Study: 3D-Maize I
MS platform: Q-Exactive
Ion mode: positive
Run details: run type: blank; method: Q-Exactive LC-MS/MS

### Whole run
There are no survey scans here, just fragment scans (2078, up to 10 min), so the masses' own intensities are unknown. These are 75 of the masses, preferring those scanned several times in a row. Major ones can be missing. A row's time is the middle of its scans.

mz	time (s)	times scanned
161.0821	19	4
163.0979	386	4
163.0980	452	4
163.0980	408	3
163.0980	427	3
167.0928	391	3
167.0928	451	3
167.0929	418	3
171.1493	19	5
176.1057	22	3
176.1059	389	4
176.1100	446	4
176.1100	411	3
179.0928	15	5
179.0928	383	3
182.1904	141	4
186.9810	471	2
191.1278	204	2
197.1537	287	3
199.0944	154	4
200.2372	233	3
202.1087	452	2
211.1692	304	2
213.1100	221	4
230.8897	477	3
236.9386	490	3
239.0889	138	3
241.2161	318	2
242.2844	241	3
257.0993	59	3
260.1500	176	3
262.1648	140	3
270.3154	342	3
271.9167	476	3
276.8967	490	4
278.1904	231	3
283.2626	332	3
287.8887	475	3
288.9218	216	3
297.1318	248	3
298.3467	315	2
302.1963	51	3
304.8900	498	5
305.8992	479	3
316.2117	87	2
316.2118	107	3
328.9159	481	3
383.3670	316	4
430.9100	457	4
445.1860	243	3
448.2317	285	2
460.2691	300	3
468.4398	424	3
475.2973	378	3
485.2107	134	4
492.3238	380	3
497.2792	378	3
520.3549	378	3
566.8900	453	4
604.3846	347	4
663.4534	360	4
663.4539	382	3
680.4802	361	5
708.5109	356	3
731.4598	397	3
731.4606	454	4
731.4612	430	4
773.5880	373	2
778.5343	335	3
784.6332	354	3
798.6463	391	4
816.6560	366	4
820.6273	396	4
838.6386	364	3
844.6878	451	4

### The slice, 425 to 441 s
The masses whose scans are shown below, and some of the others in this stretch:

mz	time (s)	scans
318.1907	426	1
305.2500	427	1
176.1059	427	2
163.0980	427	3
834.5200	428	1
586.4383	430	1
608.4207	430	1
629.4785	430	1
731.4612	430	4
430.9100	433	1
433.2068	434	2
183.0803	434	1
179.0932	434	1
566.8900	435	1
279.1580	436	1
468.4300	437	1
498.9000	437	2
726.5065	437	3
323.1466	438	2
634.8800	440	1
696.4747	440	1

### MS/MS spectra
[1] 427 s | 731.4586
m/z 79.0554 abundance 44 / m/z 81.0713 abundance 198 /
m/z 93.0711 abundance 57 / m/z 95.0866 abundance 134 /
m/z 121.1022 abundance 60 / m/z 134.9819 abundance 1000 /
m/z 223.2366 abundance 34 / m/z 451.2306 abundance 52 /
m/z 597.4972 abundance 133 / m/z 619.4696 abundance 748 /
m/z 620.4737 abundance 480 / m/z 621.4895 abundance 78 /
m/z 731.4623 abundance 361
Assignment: Likely formula C40H69O8P ([M+Na]+, ion C40H69NaO8P+).
Peaks: m/z 79.0554 C6H7+ | m/z 93.0711 C7H9+ | m/z 95.0866 C7H11+ | m/z 121.1022 C9H13+ | m/z 134.9819 CH5NaO4P+ | m/z 621.4895 C39H66NaO4+ | m/z 731.4623 C40H69NaO8P+ precursor

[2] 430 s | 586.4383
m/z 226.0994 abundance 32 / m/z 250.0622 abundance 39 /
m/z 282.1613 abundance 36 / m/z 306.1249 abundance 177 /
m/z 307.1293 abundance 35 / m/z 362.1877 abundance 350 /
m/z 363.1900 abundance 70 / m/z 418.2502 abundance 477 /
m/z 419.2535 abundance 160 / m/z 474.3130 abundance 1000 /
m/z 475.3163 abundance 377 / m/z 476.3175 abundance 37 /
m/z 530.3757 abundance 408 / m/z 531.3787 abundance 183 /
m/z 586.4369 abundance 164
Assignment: Likely formula C36H60NO3P ([M+H]+, ion C36H61NO3P+). Class: Benzene and substituted derivatives.
Peaks: m/z 306.1249 C16H21NO3P+ | m/z 362.1877 C20H29NO3P+ | m/z 418.2502 C24H37NO3P+ | m/z 474.3130 C28H45NO3P+ | m/z 530.3757 C32H53NO3P+ | m/z 586.4369 C36H61NO3P+ precursor
Possible structures for C36H60NO3P [M+H]+ (probability): CCCCN(CCCC)P(=O)(Oc1ccc(C(C)(C)C)cc1C(C)(C)C)Oc1ccc(C(C)(C)C)cc1C(C)(C)C (in silico) 11% | CC(C)(C)c1cc(C(C)(C)C)c(OP(N)(=O)Oc2c(C(C)(C)C)cc(C(C)(C)C)cc2C(C)(C)C)c(C(C)(C)C)c1 (in silico) 3% | none of these 86%

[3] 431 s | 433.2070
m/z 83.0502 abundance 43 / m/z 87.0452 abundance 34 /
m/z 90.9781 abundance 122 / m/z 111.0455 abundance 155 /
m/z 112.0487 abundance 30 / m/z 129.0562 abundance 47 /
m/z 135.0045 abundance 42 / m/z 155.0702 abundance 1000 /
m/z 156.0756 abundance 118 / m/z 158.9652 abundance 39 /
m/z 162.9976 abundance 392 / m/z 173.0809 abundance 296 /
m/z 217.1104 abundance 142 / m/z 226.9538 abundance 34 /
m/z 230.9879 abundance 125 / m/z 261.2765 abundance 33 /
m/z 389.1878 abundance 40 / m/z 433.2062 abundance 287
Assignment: [M+H]+ of C20H32O10; best candidate, uncertain: 1,4,7,14,17,20-hexaoxacyclohexacosane-8,13,21,26-tetrone, O=C1CCCCC(=O)OCCOCCOC(=O)CCCCC(=O)OCCOCCO1. Class: Carboxylic acids and derivatives. A better scan would help confirm this.
Peaks: m/z 83.0502 C5H7O+ | m/z 155.0702 C8H11O3+ | m/z 173.0809 C8H13O4+ | m/z 433.2062 C20H33O10+ precursor
Possible structures for C20H32O10 [M+H]+ (probability): 1,4,7,14,17,20-hexaoxacyclohexacosane-8,13,21,26-tetrone, O=C1CCCCC(=O)OCCOCCOC(=O)CCCCC(=O)OCCOCCO1 60% | none of these 40%

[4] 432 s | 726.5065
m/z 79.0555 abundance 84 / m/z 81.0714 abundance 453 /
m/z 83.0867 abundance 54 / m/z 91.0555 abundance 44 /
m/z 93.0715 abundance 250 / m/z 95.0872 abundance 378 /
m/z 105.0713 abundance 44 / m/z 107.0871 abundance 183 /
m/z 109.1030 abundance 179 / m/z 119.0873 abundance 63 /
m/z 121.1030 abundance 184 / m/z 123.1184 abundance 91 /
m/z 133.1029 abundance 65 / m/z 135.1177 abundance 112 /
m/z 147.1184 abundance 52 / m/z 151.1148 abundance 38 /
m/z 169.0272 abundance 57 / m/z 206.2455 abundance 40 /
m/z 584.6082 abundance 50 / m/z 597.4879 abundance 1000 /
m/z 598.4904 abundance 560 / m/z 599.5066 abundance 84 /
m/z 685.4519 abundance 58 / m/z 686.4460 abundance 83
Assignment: The ion is C40H73NO8P+.

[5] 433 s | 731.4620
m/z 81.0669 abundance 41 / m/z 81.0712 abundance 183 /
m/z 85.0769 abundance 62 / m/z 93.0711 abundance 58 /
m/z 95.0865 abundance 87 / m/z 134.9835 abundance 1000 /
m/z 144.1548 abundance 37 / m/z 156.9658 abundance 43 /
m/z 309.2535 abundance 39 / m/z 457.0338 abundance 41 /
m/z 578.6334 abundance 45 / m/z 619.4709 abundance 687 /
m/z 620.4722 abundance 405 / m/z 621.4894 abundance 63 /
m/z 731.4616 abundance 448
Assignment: Likely formula C40H69O8P ([M+Na]+, ion C40H69NaO8P+). Class: Glycerophospholipids.
Peaks: m/z 81.0712 C6H9+ | m/z 93.0711 C7H9+ | m/z 95.0865 C7H11+ | m/z 156.9658 C3H3NaO4P+ | m/z 621.4894 C39H66NaO4+ | m/z 731.4616 C40H69NaO8P+ precursor

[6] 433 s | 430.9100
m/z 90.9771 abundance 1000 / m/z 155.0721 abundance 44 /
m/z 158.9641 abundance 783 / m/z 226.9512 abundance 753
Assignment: Reads as salt cluster ion.

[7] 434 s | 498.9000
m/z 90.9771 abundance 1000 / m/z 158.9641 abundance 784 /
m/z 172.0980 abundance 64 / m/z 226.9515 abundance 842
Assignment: Reads as salt cluster ion.

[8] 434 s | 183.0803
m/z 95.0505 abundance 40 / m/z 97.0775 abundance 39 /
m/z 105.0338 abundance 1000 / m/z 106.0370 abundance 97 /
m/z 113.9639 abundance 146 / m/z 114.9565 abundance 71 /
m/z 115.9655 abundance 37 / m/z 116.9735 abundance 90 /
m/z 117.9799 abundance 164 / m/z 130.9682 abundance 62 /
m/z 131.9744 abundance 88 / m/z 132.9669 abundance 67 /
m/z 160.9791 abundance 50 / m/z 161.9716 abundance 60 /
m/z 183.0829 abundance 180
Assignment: [M+H]+ of C13H10O; probably Benzophenone, O=C(c1ccccc1)c1ccccc1 or a near isomer. Class: Benzene and substituted derivatives.
Peaks: m/z 105.0338 C7H5O+ | m/z 183.0829 C13H11O+ precursor
Possible structures for C13H10O [M+H]+ (probability): Benzophenone, O=C(c1ccccc1)c1ccccc1 39% | none of these 61%

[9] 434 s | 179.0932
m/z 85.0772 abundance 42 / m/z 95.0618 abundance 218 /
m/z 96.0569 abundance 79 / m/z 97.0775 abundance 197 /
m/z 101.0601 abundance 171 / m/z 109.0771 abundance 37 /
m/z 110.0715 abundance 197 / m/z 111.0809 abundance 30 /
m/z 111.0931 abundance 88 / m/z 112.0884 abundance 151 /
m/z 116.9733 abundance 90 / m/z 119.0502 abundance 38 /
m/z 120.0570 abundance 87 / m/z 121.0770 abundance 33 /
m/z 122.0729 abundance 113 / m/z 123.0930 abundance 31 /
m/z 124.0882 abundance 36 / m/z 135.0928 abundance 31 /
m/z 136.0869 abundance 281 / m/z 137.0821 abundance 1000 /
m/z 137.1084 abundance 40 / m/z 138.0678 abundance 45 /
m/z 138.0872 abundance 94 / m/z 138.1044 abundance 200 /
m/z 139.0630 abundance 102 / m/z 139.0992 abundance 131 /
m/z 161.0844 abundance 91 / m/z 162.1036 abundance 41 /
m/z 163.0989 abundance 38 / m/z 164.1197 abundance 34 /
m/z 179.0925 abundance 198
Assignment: Best ion formula, uncertain: C8H11N4O+. This spectrum alone may not be enough to confirm it.
Peaks: m/z 85.0772 C4H9N2+ | m/z 96.0569 C4H6N3+ | m/z 110.0715 C5H8N3+ | m/z 111.0931 C6H11N2+ | m/z 136.0869 C7H10N3+ | m/z 137.0821 C6H9N4+ | m/z 179.0925 C8H11N4O+ precursor

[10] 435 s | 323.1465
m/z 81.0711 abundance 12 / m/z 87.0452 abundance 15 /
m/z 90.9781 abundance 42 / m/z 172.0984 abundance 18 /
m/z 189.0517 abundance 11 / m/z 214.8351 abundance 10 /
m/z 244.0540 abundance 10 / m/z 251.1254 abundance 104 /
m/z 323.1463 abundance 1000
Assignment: Best ion formula, uncertain: C15H24NaO6+. A better scan would help confirm this.
Peaks: m/z 81.0711 C6H9+ | m/z 87.0452 C4H7O2+ | m/z 189.0517 C9H10NaO3+ | m/z 251.1254 C12H20NaO4+ | m/z 323.1463 C15H24NaO6+ precursor
Possible structures for C15H24O6 [M+Na]+ (probability): 2-[2-(2-prop-2-enoyloxypropoxy)propoxy]propyl prop-2-enoate, C=CC(=O)OCC(C)OCC(C)OCC(C)OC(=O)C=C 17% | C=CC(=O)OC(C)COCC(C)OCC(C)OC(=O)C=C 5% | none of these 78%

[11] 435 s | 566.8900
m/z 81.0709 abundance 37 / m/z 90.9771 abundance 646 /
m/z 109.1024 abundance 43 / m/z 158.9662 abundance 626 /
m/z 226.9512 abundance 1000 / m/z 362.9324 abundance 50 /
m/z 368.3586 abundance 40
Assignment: Reads as salt cluster ion.

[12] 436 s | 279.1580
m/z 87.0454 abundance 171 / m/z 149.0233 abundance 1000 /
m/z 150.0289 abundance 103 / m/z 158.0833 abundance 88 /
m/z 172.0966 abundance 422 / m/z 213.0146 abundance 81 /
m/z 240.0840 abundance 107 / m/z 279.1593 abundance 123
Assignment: Likely formula C16H22O4 ([M+H]+, ion C16H23O4+). Class: Benzene and substituted derivatives.
Peaks: m/z 87.0454 C4H7O2+ | m/z 149.0233 C8H5O3+ | m/z 279.1593 C16H23O4+ precursor
Possible structures for C16H22O4 [M+H]+ (probability): Dibutyl phthalate, CCCCOC(=O)c1ccccc1C(=O)OCCCC 26% | Diisobutyl phthalate, CC(C)COC(=O)c1ccccc1C(=O)OCC(C)C 3% | none of these 71%

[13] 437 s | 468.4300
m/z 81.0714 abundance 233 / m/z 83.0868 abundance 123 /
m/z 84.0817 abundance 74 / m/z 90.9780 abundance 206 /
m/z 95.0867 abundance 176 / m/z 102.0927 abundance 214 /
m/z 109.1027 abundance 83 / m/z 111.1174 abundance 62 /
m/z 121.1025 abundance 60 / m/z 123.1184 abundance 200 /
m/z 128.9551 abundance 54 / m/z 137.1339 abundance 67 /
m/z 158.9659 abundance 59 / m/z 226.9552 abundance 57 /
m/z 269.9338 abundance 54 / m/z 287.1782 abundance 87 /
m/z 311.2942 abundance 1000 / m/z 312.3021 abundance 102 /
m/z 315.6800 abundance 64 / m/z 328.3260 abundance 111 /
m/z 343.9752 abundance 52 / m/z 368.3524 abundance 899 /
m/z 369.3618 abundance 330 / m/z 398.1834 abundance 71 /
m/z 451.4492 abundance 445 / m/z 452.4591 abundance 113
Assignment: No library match. No confident formula. By mass alone: 137.1339 C10H17+, 121.1025 C9H13+, 111.1174 C8H15+, 102.0927 C5H12NO+, 95.0867 C7H11+, 84.0817 C5H10N+, 83.0868 C6H11+.

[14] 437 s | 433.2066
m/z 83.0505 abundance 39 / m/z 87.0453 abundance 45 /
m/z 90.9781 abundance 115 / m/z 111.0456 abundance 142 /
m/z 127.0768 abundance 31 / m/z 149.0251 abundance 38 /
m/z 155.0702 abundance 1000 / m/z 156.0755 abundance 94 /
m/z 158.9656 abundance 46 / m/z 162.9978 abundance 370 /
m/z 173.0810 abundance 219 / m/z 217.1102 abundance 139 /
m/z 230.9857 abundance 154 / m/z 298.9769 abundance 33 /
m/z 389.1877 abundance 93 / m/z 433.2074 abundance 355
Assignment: [M+H]+ of C20H32O10; best candidate, uncertain: 1,4,7,14,17,20-hexaoxacyclohexacosane-8,13,21,26-tetrone, O=C1CCCCC(=O)OCCOCCOC(=O)CCCCC(=O)OCCOCCO1. A better scan would help confirm this.
Peaks: m/z 87.0453 C4H7O2+ | m/z 155.0702 C8H11O3+ | m/z 173.0810 C8H13O4+ | m/z 433.2074 C20H33O10+ precursor
Possible structures for C20H32O10 [M+H]+ (probability): 1,4,7,14,17,20-hexaoxacyclohexacosane-8,13,21,26-tetrone, O=C1CCCCC(=O)OCCOCCOC(=O)CCCCC(=O)OCCOCCO1 60% | none of these 40%

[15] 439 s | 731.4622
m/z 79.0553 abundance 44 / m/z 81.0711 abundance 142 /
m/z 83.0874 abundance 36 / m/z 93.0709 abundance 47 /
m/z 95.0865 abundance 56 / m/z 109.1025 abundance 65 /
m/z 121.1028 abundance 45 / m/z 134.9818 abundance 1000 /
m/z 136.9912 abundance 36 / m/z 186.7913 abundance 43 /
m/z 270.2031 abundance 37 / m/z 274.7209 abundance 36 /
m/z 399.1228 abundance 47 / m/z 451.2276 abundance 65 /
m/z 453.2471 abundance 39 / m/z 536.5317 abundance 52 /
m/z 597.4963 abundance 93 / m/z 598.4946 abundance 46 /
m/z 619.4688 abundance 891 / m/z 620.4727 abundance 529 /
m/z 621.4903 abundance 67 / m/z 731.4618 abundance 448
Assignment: Likely formula C40H69O8P ([M+Na]+, ion C40H69NaO8P+). Class: Glycerophospholipids.
Peaks: m/z 79.0553 C6H7+ | m/z 81.0711 C6H9+ | m/z 93.0709 C7H9+ | m/z 95.0865 C7H11+ | m/z 109.1025 C8H13+ | m/z 134.9818 CH5NaO4P+ | m/z 451.2276 C24H36O6P+ | m/z 621.4903 C39H66NaO4+ | m/z 731.4618 C40H69NaO8P+ precursor

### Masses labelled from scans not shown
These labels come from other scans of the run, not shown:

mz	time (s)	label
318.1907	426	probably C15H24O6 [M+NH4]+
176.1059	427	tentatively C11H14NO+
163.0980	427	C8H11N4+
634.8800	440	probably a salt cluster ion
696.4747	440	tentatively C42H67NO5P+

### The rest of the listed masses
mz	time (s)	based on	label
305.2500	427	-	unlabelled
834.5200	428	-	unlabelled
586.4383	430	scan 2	probably C36H60NO3P [M+H]+
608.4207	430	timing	probably [M+Na]+ of the molecule that gives 586.4383 (C36H60NO3P)
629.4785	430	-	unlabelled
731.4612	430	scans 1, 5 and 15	probably C40H69O8P [M+Na]+
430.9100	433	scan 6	probably a salt cluster ion
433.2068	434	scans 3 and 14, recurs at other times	tentatively 1,4,7,14,17,20-hexaoxacyclohexacosane-8,13,21,26-tetrone, C20H32O10 [M+H]+, usually a lab contaminant (perhaps background, or a peak's tail)
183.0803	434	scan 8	likely Benzophenone or an isomer, C13H10O [M+H]+, usually a lab contaminant
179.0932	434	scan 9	tentatively C8H11N4O+
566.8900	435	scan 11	probably a salt cluster ion
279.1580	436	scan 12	probably C16H22O4 [M+H]+
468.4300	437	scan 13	unlabelled
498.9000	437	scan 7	probably a salt cluster ion
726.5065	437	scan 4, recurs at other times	probably C40H73NO8P+ (perhaps background, or a peak's tail)
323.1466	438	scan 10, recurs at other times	tentatively C15H24NaO6+ (perhaps background, or a peak's tail)

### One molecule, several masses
- At 430 s, 2 masses probably come from one molecule, C36H60NO3P: 586.4383 [M+H]+ and 608.4207 [M+Na]+.